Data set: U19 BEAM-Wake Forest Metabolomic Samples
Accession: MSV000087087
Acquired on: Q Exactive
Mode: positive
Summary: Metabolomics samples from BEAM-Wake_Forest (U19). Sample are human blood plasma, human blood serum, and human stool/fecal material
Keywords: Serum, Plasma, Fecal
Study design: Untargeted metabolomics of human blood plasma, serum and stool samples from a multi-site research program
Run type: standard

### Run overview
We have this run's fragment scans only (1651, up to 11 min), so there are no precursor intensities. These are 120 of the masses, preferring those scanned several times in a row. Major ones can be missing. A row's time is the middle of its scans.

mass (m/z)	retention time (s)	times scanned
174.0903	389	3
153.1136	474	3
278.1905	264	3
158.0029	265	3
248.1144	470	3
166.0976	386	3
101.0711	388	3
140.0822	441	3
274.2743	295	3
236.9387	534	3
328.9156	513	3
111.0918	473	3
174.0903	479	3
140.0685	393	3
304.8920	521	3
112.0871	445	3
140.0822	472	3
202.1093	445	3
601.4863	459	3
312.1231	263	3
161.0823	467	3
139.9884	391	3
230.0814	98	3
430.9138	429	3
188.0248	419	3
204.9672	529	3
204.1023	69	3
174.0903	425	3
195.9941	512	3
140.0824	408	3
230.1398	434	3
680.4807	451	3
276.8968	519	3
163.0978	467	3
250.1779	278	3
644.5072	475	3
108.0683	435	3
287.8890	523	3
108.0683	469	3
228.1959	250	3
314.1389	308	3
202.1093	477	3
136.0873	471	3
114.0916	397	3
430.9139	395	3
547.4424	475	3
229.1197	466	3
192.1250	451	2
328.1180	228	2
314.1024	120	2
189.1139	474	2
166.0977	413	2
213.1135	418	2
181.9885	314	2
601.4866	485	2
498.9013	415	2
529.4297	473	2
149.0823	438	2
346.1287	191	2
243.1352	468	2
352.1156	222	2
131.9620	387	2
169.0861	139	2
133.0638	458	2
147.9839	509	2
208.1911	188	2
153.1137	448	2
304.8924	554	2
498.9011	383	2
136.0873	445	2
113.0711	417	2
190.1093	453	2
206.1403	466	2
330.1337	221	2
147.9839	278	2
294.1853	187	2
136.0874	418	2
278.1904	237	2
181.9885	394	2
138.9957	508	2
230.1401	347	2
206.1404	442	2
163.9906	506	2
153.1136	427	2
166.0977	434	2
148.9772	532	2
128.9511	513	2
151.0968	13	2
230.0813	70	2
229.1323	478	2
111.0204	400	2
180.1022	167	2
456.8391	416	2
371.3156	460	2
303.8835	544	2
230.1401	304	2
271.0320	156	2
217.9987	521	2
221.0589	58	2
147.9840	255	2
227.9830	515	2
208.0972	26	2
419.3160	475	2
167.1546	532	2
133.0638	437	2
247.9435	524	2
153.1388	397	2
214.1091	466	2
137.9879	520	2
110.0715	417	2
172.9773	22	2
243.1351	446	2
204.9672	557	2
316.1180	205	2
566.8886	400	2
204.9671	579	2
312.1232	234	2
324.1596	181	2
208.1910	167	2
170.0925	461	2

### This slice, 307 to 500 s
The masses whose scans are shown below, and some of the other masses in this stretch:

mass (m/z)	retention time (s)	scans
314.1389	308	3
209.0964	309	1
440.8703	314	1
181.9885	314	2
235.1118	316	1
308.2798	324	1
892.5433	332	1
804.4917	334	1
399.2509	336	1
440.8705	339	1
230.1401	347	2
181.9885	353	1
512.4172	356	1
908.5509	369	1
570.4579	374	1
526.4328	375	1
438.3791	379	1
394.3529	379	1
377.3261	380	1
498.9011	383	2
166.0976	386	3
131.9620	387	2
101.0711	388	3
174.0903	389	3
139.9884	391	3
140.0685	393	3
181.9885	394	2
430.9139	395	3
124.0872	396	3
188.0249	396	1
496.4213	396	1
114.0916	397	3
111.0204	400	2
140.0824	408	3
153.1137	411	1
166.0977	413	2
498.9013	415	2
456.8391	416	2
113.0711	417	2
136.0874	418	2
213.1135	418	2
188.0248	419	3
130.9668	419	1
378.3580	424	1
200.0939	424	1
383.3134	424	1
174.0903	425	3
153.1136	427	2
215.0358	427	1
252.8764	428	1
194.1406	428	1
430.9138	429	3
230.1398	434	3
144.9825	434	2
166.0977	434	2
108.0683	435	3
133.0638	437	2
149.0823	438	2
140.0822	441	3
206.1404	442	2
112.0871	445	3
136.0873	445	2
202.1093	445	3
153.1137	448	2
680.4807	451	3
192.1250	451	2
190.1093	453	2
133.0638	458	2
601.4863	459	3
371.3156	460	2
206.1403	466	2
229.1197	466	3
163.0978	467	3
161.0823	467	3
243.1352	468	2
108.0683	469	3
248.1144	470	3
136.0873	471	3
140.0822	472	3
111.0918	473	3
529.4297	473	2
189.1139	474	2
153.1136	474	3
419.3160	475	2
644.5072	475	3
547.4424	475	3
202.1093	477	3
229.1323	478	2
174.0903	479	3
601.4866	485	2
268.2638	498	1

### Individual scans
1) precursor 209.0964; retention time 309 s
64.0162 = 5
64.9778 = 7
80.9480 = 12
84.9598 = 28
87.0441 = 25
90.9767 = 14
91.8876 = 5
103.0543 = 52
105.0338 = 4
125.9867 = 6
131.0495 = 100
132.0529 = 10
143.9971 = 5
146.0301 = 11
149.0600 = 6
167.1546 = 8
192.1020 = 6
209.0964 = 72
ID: C15H13O+; most likely C15H12O as [M+H]+. No structure assigned. Confidence 0.94.
Possible structures for C15H12O [M+H]+ (probability):
  Chalcone, O=C(C=Cc1ccccc1)c1ccccc1: 0.12
  O=C1CC(c2ccccc2)c2ccccc21: 0.12
  3,3-diphenylprop-1-en-1-one, O=C=CC(c1ccccc1)c1ccccc1: 0.05
  not listed: 0.71
Peaks:
  m/z 209.0964 precursor
  m/z 131.0495 C9H7O+ loss of C6H6
  m/z 105.0338 C7H5O+ loss of C8H8
  m/z 103.0543 C8H7+ loss of C7H6O

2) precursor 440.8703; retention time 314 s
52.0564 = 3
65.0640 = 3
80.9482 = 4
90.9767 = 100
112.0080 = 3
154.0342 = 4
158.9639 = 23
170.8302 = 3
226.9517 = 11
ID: Likely inorganic or metal-containing ion. Confidence 0.80.

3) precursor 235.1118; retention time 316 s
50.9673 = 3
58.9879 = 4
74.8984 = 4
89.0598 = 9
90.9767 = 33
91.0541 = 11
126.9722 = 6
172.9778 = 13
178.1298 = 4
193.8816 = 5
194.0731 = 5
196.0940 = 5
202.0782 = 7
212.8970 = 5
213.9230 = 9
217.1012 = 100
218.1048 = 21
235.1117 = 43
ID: Tentative composition C17H15O+. This spectrum alone may not be enough to confirm it. Confidence 0.84.
Possible structures for C17H14O [M+H]+ (probability):
  CC(=O)C1c2ccccc2C=Cc2ccccc21: 0.31
  CC12CC(=O)C(c3ccccc31)c1ccccc12: 0.06
  CC(=O)C12CC(c3ccccc31)c1ccccc12: 0.04
  not listed: 0.59
Peaks:
  m/z 235.1117 precursor
  m/z 217.1012 C17H13+ loss of H2O
  m/z 91.0541 C7H7+ loss of C10H8O

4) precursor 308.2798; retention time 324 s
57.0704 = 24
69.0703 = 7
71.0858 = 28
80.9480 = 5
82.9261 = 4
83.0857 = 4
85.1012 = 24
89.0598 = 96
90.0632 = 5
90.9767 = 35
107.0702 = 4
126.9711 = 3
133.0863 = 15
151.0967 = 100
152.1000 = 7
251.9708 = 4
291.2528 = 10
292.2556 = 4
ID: C16H38NO4+; most likely C16H34O4 as [M+NH4]+. No structure assigned. Confidence 0.98.
Possible structures for C16H34O4 [M+NH4]+ (probability):
  2-[2-(2-decoxyethoxy)ethoxy]ethanol, CCCCCCCCCCOCCOCCOCCO: 0.49
  2-[2-[2-(8-methylnonoxy)ethoxy]ethoxy]ethanol, CC(C)CCCCCCCOCCOCCOCCO: 0.14
  2-[2-[2-(3-methylnonoxy)ethoxy]ethoxy]ethanol, CCCCCCC(C)CCOCCOCCOCCO: 0.06
  2-[2-[2-(7-methylnonoxy)ethoxy]ethoxy]ethanol, CCC(C)CCCCCCOCCOCCOCCO: 0.04
  not listed: 0.27
Peaks:
  m/z 291.2528 C16H35O4+ loss of NH3
  m/z 151.0967 C6H15O4+ loss of C10H23N
  m/z 107.0702 C4H11O3+
  m/z 85.1012 C6H13+
  m/z 83.0857 C6H11+
  m/z 71.0858 C5H11+
  m/z 69.0703 C5H9+
  m/z 57.0704 C4H9+

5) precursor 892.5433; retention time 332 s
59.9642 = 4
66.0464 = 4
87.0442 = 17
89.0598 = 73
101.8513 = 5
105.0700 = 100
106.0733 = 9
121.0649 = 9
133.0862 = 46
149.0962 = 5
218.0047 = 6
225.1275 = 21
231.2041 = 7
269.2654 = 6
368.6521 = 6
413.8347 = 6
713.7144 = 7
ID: C48H78NO14+; most likely C48H74O14 as [M+NH4]+. No structure assigned. Confidence 0.92. Likely class: Benzene and substituted derivatives.
Peaks:
  m/z 225.1275 C16H17O+
  m/z 149.0962 C10H13O+
  m/z 121.0649 C8H9O+
  m/z 105.0700 C8H9+
  m/z 87.0442 C4H7O2+

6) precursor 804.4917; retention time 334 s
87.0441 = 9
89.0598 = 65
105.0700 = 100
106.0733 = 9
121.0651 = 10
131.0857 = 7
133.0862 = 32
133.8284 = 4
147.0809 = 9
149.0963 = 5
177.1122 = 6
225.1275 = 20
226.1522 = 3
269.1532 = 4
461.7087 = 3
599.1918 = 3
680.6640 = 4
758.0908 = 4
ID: C44H70NO12+; most likely C44H66O12 as [M+NH4]+. No structure assigned. Confidence 0.72.
Peaks:
  m/z 269.1532 C18H21O2+
  m/z 225.1275 C16H17O+
  m/z 149.0963 C10H13O+
  m/z 147.0809 C10H11O+
  m/z 131.0857 C10H11+
  m/z 121.0651 C8H9O+
  m/z 105.0700 C8H9+
  m/z 87.0441 C4H7O2+

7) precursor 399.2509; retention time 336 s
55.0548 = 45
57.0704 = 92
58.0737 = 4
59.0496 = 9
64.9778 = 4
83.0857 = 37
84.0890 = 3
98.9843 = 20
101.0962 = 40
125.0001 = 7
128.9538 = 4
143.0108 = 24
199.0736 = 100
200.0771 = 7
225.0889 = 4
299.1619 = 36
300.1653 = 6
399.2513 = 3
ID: C18H39O7P, seen as [M+H]+; assigned to Tri(butoxyethyl)phosphate, CCCCOCCOP(=O)(OCCOCCCC)OCCOCCCC. Confidence 0.97. Likely class: Organic phosphoric acids and derivatives.
Possible structures for C18H39O7P [M+H]+ (probability):
  Tri(butoxyethyl)phosphate, CCCCOCCOP(=O)(OCCOCCCC)OCCOCCCC: 0.97
  not listed: 0.03
Peaks:
  m/z 399.2513 precursor
  m/z 299.1619 C12H28O6P+ from *OP(=O)(OCCOCCCC)OCCOCCCC
  m/z 199.0736 C6H16O5P+
  m/z 143.0108 C2H8O5P+
  m/z 125.0001 C2H6O4P+
  m/z 101.0962 C6H13O+ from *CCOCCCC
  m/z 98.9843 H4O4P+
  m/z 83.0857 C6H11+
  m/z 59.0496 C3H7O+
  m/z 57.0704 C4H9+ from *CCCC
  m/z 55.0548 C4H7+

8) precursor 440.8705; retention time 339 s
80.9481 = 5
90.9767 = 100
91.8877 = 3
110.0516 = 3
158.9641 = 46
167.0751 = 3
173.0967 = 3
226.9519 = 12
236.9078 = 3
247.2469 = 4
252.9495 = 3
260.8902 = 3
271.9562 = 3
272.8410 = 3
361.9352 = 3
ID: Likely inorganic or metal-containing ion. Confidence 0.80.

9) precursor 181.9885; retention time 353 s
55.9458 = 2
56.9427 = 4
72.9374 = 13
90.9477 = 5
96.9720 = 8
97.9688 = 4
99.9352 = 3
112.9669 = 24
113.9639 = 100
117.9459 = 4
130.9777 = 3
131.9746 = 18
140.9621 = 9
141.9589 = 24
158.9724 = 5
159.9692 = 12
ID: Likely inorganic or metal-containing ion. Confidence 0.80.

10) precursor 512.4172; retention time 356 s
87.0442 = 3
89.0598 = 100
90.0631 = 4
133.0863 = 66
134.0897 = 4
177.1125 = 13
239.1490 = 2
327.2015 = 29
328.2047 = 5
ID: C26H58NO8+; most likely C26H54O8 as [M+NH4]+. No structure assigned. Confidence 0.96. Likely class: Organooxygen compounds.
Peaks:
  m/z 327.2015 C14H31O8+ loss of C12H27N
  m/z 177.1125 C8H17O4+
  m/z 133.0863 C6H13O3+
  m/z 89.0598 C4H9O2+

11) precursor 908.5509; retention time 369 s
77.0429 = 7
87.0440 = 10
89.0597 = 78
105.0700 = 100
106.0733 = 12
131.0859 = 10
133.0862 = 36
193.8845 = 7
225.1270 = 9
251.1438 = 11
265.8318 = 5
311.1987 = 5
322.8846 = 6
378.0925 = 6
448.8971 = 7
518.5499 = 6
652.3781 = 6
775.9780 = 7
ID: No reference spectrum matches. Formula: undetermined. By mass alone: 133.0862 C6H13O3+, 131.0859 C10H11+, 105.0700 C8H9+, 89.0597 C4H9O2+, 87.0440 C4H7O2+.

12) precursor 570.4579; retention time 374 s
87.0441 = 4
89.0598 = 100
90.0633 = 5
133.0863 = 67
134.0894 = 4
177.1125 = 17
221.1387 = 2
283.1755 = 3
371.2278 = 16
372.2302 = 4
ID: C29H64NO9+; most likely C29H60O9 as [M+NH4]+. No structure assigned. Confidence 0.96.
Possible structures for C29H60O9 [M+NH4]+ (probability):
  CCCCCCCCCCCC(C)OCCOCCOCCOCCOCCOCCOCCOCCO: 0.26
  CCCCCCCCCCCCCOCCOCCOCCOCCOCCOCCOCCOCCO: 0.14
  CCCCCCCCCCC(CC)OCCOCCOCCOCCOCCOCCOCCOCCO (in silico): 0.04
  CCCCCCC(CCCCCC)OCCOCCOCCOCCOCCOCCOCCOCCO (in silico): 0.03
  not listed: 0.53
Peaks:
  m/z 371.2278 C16H35O9+ loss of C13H29N
  m/z 177.1125 C8H17O4+
  m/z 133.0863 C6H13O3+
  m/z 89.0598 C4H9O2+

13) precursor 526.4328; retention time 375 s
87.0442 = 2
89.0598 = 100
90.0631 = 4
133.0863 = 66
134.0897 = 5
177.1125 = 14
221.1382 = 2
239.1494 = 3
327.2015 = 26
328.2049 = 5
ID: C27H60NO8+; most likely C27H56O8 as [M+NH4]+. No structure assigned. Confidence 0.99.
Possible structures for C27H56O8 [M+NH4]+ (probability):
  CCCCCCCCCCCCCOCCOCCOCCOCCOCCOCCOCCO: 0.19
  CCCCCCCCCCCC(C)OCCOCCOCCOCCOCCOCCOCCO (in silico): 0.10
  not listed: 0.71
Peaks:
  m/z 327.2015 C14H31O8+ loss of C13H29N

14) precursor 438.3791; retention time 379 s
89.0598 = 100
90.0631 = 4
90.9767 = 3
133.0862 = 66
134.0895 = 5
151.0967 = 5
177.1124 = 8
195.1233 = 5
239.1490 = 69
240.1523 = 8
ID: C23H52NO6+; most likely C23H48O6 as [M+NH4]+. No structure assigned. Confidence 0.90. Likely class: Organooxygen compounds.
Possible structures for C23H48O6 [M+NH4]+ (probability):
  2-[2-[2-[2-(2-tridecoxyethoxy)ethoxy]ethoxy]ethoxy]ethanol, CCCCCCCCCCCCCOCCOCCOCCOCCOCCO: 0.13
  CCCCCCCCCCCC(C)OCCOCCOCCOCCOCCO (in silico): 0.08
  CCCCCCCC(CCCCC)OCCOCCOCCOCCOCCO: 0.03
  not listed: 0.76
Peaks:
  m/z 239.1490 C10H23O6+ loss of C13H29N
  m/z 195.1233 C8H19O5+
  m/z 151.0967 C6H15O4+

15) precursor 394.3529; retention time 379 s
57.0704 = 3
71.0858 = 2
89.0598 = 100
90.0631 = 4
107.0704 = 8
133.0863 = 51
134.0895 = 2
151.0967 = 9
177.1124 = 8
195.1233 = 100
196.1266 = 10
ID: C21H48NO5+; most likely C21H44O5 as [M+NH4]+. No structure assigned. Confidence 0.98.
Possible structures for C21H44O5 [M+NH4]+ (probability):
  2-[2-[2-(2-tridecoxyethoxy)ethoxy]ethoxy]ethanol, CCCCCCCCCCCCCOCCOCCOCCOCCO: 0.13
  2-[2-[2-(2-tridecan-7-yloxyethoxy)ethoxy]ethoxy]ethanol, CCCCCCC(CCCCCC)OCCOCCOCCOCCO: 0.06
  CCCCCCCCCCCC(C)OCCOCCOCCOCCO (in silico): 0.04
  not listed: 0.77
Peaks:
  m/z 195.1233 C8H19O5+ loss of C13H29N
  m/z 151.0967 C6H15O4+
  m/z 107.0704 C4H11O3+

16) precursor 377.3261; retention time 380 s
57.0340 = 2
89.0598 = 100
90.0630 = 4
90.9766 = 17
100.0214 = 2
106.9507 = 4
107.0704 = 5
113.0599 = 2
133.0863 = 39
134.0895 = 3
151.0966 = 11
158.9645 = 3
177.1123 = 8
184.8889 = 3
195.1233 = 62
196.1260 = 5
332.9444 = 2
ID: Appears at about the same time as scan 15, and together they fit one molecule, C21H44O5, as [M+NH4]+ there and [M+H]+ here. So this ion is probably C21H45O5+.
Possible structures for C21H44O5 [M+H]+ (probability):
  2-[2-[2-(2-tridecoxyethoxy)ethoxy]ethoxy]ethanol, CCCCCCCCCCCCCOCCOCCOCCOCCO: 0.46
  2-[2-[2-[2-(11-methyldodecoxy)ethoxy]ethoxy]ethoxy]ethanol, CC(C)CCCCCCCCCCOCCOCCOCCOCCO: 0.03
  not listed: 0.51
Peaks:
  m/z 195.1233 C8H19O5+ loss of C13H26
  m/z 151.0966 C6H15O4+
  m/z 107.0704 C4H11O3+

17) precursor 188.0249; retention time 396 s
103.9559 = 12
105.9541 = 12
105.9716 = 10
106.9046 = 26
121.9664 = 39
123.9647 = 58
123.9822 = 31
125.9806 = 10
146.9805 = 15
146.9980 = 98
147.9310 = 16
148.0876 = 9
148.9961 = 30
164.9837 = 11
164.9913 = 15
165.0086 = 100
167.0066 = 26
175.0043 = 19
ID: Probably not a sample metabolite as such: iron adduct ion, FeC5H12N2O2+. Confidence 0.65.

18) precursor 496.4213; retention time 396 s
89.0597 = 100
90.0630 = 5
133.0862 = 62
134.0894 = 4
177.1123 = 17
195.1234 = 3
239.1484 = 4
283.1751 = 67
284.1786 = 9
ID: C26H58NO7+; most likely C26H54O7 as [M+NH4]+. No structure assigned. Confidence 0.92. Likely class: Organooxygen compounds.
Peaks:
  m/z 283.1751 C12H27O7+

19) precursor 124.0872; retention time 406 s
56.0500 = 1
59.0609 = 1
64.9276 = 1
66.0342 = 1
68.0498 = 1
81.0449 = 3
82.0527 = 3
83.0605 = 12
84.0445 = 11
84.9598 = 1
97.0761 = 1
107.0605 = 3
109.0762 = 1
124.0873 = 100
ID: The ion is C6H10N3+. Confidence 0.96.
Peaks:
  m/z 124.0873 precursor
  m/z 107.0605 C6H7N2+ loss of NH3
  m/z 97.0761 C5H9N2+ loss of HCN
  m/z 83.0605 C4H7N2+ loss of C2H3N
  m/z 81.0449 C4H5N2+ loss of C2H5N
  m/z 68.0498 C4H6N+ loss of C2H4N2
  m/z 66.0342 C4H4N+ loss of C2H6N2
  m/z 59.0609 C2H7N2+ loss of C4H3N
  m/z 56.0500 C3H6N+ loss of C3H4N2

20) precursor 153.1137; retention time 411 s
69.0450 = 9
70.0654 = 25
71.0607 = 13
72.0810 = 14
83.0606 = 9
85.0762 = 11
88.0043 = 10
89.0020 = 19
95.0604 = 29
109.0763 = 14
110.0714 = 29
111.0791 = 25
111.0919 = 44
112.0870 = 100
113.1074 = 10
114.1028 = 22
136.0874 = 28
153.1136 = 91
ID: The ion is C7H13N4+. Confidence 1.00.
Peaks:
  m/z 153.1136 precursor
  m/z 136.0874 C7H10N3+ loss of NH3
  m/z 114.1028 C5H12N3+ loss of C2HN
  m/z 113.1074 C6H13N2+ loss of CN2
  m/z 112.0870 C5H10N3+ loss of C2H3N
  m/z 111.0919 C6H11N2+ loss of CH2N2
  m/z 110.0714 C5H8N3+ loss of C2H5N
  m/z 109.0763 C6H9N2+ loss of CH4N2
  m/z 95.0604 C5H7N2+ loss of C2H6N2
  m/z 85.0762 C4H9N2+ loss of C3H4N2
  m/z 83.0606 C4H7N2+ loss of C3H6N2
  m/z 72.0810 C4H10N+ loss of C3H3N3
  m/z 71.0607 C3H7N2+ loss of C4H6N2
  m/z 70.0654 C4H8N+ loss of C3H5N3
  m/z 69.0450 C3H5N2+ loss of C4H8N2

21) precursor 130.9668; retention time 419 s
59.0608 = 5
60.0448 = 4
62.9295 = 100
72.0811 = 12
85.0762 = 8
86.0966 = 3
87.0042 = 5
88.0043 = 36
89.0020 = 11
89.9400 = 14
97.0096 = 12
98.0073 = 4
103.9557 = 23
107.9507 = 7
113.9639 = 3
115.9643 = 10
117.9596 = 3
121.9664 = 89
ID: Probably not a sample metabolite as such: copper adduct ion, CuC3H4N2+. Confidence 0.93.

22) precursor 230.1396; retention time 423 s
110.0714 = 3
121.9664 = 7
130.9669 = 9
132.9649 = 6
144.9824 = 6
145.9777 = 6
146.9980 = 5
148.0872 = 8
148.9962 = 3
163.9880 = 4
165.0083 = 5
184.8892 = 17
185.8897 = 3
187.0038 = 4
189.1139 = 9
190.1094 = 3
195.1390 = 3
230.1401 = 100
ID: Tentative composition C12H16N5+. A better scan would help confirm this.

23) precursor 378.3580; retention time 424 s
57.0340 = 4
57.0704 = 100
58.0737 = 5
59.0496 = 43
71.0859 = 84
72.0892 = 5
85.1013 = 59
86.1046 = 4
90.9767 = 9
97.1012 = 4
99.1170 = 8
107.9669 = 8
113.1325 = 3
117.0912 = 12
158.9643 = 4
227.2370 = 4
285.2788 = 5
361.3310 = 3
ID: [M+NH4]+ of C21H44O4; a weak lead is 1-[1-(1-dodecoxypropan-2-yloxy)propan-2-yloxy]propan-2-ol, CCCCCCCCCCCCOCC(C)OCC(C)OCC(C)O or something close to it. Confidence 0.69. Likely class: Organooxygen compounds.
Peaks:
  m/z 285.2788 C18H37O2+
  m/z 117.0912 C6H13O2+
  m/z 99.1170 C7H15+
  m/z 97.1012 C7H13+
  m/z 85.1013 C6H13+
  m/z 71.0859 C5H11+
  m/z 59.0496 C3H7O+
  m/z 57.0704 C4H9+

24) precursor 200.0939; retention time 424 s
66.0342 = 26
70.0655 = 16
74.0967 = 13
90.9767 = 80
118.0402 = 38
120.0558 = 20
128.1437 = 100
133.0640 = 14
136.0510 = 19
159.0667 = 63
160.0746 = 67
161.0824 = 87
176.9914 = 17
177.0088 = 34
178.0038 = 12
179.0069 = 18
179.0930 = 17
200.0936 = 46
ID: Tentative composition C10H10N5+. This spectrum alone may not be enough to confirm it.

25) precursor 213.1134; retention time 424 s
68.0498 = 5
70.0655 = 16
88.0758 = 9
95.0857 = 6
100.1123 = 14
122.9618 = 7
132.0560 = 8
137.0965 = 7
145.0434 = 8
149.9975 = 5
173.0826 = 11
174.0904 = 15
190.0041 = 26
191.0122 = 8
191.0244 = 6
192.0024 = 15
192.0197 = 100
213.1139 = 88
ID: Tentative composition C12H13N4+. A better scan would help confirm this.

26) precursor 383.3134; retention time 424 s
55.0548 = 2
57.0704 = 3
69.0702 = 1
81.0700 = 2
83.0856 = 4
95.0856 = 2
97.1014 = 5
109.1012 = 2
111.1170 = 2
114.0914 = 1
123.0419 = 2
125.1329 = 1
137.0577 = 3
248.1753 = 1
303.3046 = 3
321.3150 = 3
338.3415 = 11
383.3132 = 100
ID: Elutes with scan 23, and together they fit one molecule, C21H44O4, as [M+NH4]+ there and [M+Na]+ here. The ion is then C21H44NaO4+.
Peaks:
  m/z 383.3132 precursor
  m/z 125.1329 C9H17+
  m/z 111.1170 C8H15+
  m/z 109.1012 C8H13+
  m/z 97.1014 C7H13+
  m/z 95.0856 C7H11+
  m/z 83.0856 C6H11+
  m/z 81.0700 C6H9+
  m/z 69.0702 C5H9+
  m/z 57.0704 C4H9+
  m/z 55.0548 C4H7+

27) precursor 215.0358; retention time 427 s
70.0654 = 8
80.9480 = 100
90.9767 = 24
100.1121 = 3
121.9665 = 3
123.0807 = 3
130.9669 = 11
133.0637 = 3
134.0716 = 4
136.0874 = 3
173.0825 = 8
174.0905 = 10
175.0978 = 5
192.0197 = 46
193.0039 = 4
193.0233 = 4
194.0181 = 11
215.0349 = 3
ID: Probably not a sample metabolite as such: iron adduct ion, FeC6H13N3O2+. A better scan would help confirm this. Confidence 0.83.

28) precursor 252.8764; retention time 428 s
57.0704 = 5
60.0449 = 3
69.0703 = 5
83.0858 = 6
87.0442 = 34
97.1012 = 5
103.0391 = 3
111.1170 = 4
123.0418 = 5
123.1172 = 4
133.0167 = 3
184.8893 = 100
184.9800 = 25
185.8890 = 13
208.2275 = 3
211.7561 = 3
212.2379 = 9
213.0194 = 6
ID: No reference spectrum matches. Formula: undetermined.

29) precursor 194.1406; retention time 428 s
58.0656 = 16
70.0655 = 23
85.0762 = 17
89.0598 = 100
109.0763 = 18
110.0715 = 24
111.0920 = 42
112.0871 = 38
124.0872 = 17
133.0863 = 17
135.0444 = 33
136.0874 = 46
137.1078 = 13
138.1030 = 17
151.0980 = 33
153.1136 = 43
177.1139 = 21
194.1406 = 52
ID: The ion is C9H16N5+. A better scan would help confirm this. Confidence 0.95.
Peaks:
  m/z 194.1406 precursor
  m/z 153.1136 C7H13N4+ loss of C2H3N
  m/z 151.0980 C7H11N4+ loss of C2H5N
  m/z 138.1030 C7H12N3+ loss of C2H4N2
  m/z 137.1078 C8H13N2+ loss of CH3N3
  m/z 136.0874 C7H10N3+ loss of C2H6N2
  m/z 124.0872 C6H10N3+ loss of C3H6N2
  m/z 112.0871 C5H10N3+ loss of C4H6N2
  m/z 111.0920 C6H11N2+ loss of C3H5N3
  m/z 110.0715 C5H8N3+ loss of C4H8N2
  m/z 109.0763 C6H9N2+ loss of C3H7N3
  m/z 85.0762 C4H9N2+ loss of C5H7N3
  m/z 70.0655 C4H8N+ loss of C5H8N4
  m/z 58.0656 C3H8N+ loss of C6H8N4

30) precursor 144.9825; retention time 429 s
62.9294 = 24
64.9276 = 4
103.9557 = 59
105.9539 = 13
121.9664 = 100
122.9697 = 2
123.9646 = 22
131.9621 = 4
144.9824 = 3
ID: Likely inorganic or metal-containing ion. Confidence 0.80.

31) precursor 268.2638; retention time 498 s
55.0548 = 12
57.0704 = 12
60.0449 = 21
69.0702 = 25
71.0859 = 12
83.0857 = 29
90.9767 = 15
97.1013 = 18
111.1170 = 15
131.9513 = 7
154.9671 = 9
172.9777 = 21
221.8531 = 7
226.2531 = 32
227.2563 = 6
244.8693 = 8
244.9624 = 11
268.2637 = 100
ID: The ion is C17H34NO+. Confidence 0.99.
Possible structures (probability):
  CCCCCCCCCCCCC(O)C(C)NC(C)=O as [M+H-H2O]+ (in silico): 0.05
  N-[(E)-pentadec-2-enyl]acetamide, CCCCCCCCCCCCC=CCNC(C)=O as [M+H]+: 0.04
  CCCCCCCCCCCCCC(O)CNC(C)=O as [M+H-H2O]+ (in silico): 0.03
  not listed: 0.88
Peaks:
  m/z 268.2637 precursor
  m/z 226.2531 C15H32N+ loss of C2H2O
  m/z 111.1170 C8H15+ loss of C9H19NO
  m/z 97.1013 C7H13+ loss of C10H21NO
  m/z 83.0857 C6H11+ loss of C11H23NO
  m/z 71.0859 C5H11+ loss of C12H23NO
  m/z 69.0702 C5H9+ loss of C12H25NO
  m/z 60.0449 C2H6NO+
  m/z 57.0704 C4H9+
  m/z 55.0548 C4H7+

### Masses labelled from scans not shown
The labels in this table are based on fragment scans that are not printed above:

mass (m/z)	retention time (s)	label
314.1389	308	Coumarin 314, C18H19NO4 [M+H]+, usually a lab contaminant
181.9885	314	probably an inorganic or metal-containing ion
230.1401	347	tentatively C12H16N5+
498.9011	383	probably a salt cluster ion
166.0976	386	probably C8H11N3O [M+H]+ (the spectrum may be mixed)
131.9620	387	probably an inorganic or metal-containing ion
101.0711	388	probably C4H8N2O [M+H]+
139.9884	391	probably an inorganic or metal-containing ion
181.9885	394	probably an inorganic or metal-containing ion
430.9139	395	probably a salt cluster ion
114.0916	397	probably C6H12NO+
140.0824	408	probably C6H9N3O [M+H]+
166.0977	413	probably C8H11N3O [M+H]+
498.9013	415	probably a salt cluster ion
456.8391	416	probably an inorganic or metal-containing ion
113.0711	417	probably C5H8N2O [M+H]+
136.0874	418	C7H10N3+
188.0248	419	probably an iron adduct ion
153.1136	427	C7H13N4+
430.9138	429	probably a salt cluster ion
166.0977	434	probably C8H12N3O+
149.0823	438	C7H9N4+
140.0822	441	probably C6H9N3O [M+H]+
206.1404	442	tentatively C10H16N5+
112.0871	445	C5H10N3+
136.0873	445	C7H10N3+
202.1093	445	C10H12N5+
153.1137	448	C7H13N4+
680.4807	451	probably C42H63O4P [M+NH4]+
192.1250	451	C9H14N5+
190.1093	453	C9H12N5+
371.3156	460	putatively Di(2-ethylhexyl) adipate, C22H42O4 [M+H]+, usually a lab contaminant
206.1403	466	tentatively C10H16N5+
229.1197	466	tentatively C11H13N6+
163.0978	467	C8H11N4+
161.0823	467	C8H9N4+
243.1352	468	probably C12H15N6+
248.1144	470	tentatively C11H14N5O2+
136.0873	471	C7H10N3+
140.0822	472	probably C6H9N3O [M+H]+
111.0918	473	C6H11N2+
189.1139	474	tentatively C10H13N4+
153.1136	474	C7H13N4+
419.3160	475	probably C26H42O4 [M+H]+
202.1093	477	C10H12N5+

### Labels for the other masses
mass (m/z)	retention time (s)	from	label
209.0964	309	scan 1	probably C15H12O [M+H]+
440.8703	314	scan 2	probably an inorganic or metal-containing ion
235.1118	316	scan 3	tentatively C17H15O+
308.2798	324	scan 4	probably C16H34O4 [M+NH4]+
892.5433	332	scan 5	probably C48H74O14 [M+NH4]+
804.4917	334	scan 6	probably C44H66O12 [M+NH4]+, in a PEG-type series, so probably a contaminant
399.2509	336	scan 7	Tri(butoxyethyl)phosphate, C18H39O7P [M+H]+, usually a lab contaminant
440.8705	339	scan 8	probably an inorganic or metal-containing ion
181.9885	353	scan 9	probably an inorganic or metal-containing ion
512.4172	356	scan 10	probably C26H54O8 [M+NH4]+, in a PEG-type series, so probably a contaminant
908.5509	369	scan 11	unassigned
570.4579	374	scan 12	probably C29H60O9 [M+NH4]+, in a PEG-type series, so probably a contaminant
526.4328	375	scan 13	probably C27H56O8 [M+NH4]+, in a PEG-type series, so probably a contaminant
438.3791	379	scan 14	probably C23H48O6 [M+NH4]+, in a PEG-type series, so probably a contaminant
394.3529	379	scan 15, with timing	probably [M+NH4]+ of the molecule that gives 377.3261 (C21H44O5)
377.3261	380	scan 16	probably C21H44O5 [M+H]+
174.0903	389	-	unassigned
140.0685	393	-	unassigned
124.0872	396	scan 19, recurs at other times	C6H10N3+ (perhaps background, or a peak's tail)
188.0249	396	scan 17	probably an iron adduct ion
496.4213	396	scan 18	probably C26H54O7 [M+NH4]+
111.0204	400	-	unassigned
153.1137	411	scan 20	C7H13N4+
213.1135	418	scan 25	tentatively C12H13N4+
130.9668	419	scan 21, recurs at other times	probably a copper adduct ion (perhaps background, or a peak's tail)
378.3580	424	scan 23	tentatively 1-[1-(1-dodecoxypropan-2-yloxy)propan-2-yloxy]propan-2-ol or an isomer, C21H44O4 [M+NH4]+, usually a lab contaminant
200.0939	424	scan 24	tentatively C10H10N5+
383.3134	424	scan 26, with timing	probably [M+Na]+ of the molecule that gives 378.3580 (C21H44O4), usually a lab contaminant
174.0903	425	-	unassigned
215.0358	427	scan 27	probably an iron adduct ion
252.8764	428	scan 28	unassigned
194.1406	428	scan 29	probably C9H16N5+
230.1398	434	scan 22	tentatively C12H16N5+
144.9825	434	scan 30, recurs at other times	probably an inorganic or metal-containing ion (perhaps background, or a peak's tail)
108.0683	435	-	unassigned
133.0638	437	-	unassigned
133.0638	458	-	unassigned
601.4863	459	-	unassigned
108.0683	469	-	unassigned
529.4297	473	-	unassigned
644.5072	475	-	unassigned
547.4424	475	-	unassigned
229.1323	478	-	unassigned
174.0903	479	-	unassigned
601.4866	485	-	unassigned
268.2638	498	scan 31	C17H34NO+

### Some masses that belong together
- At 380 s, 2 masses probably come from one molecule, C21H44O5: 377.3261 [M+H]+ and 394.3529 [M+NH4]+.
- At 424 s, 2 masses probably come from one molecule, tentatively 1-[1-(1-dodecoxypropan-2-yloxy)propan-2-yloxy]propan-2-ol or an isomer (C21H44O4), usually a lab contaminant: 378.3580 [M+NH4]+ and 383.3134 [M+Na]+.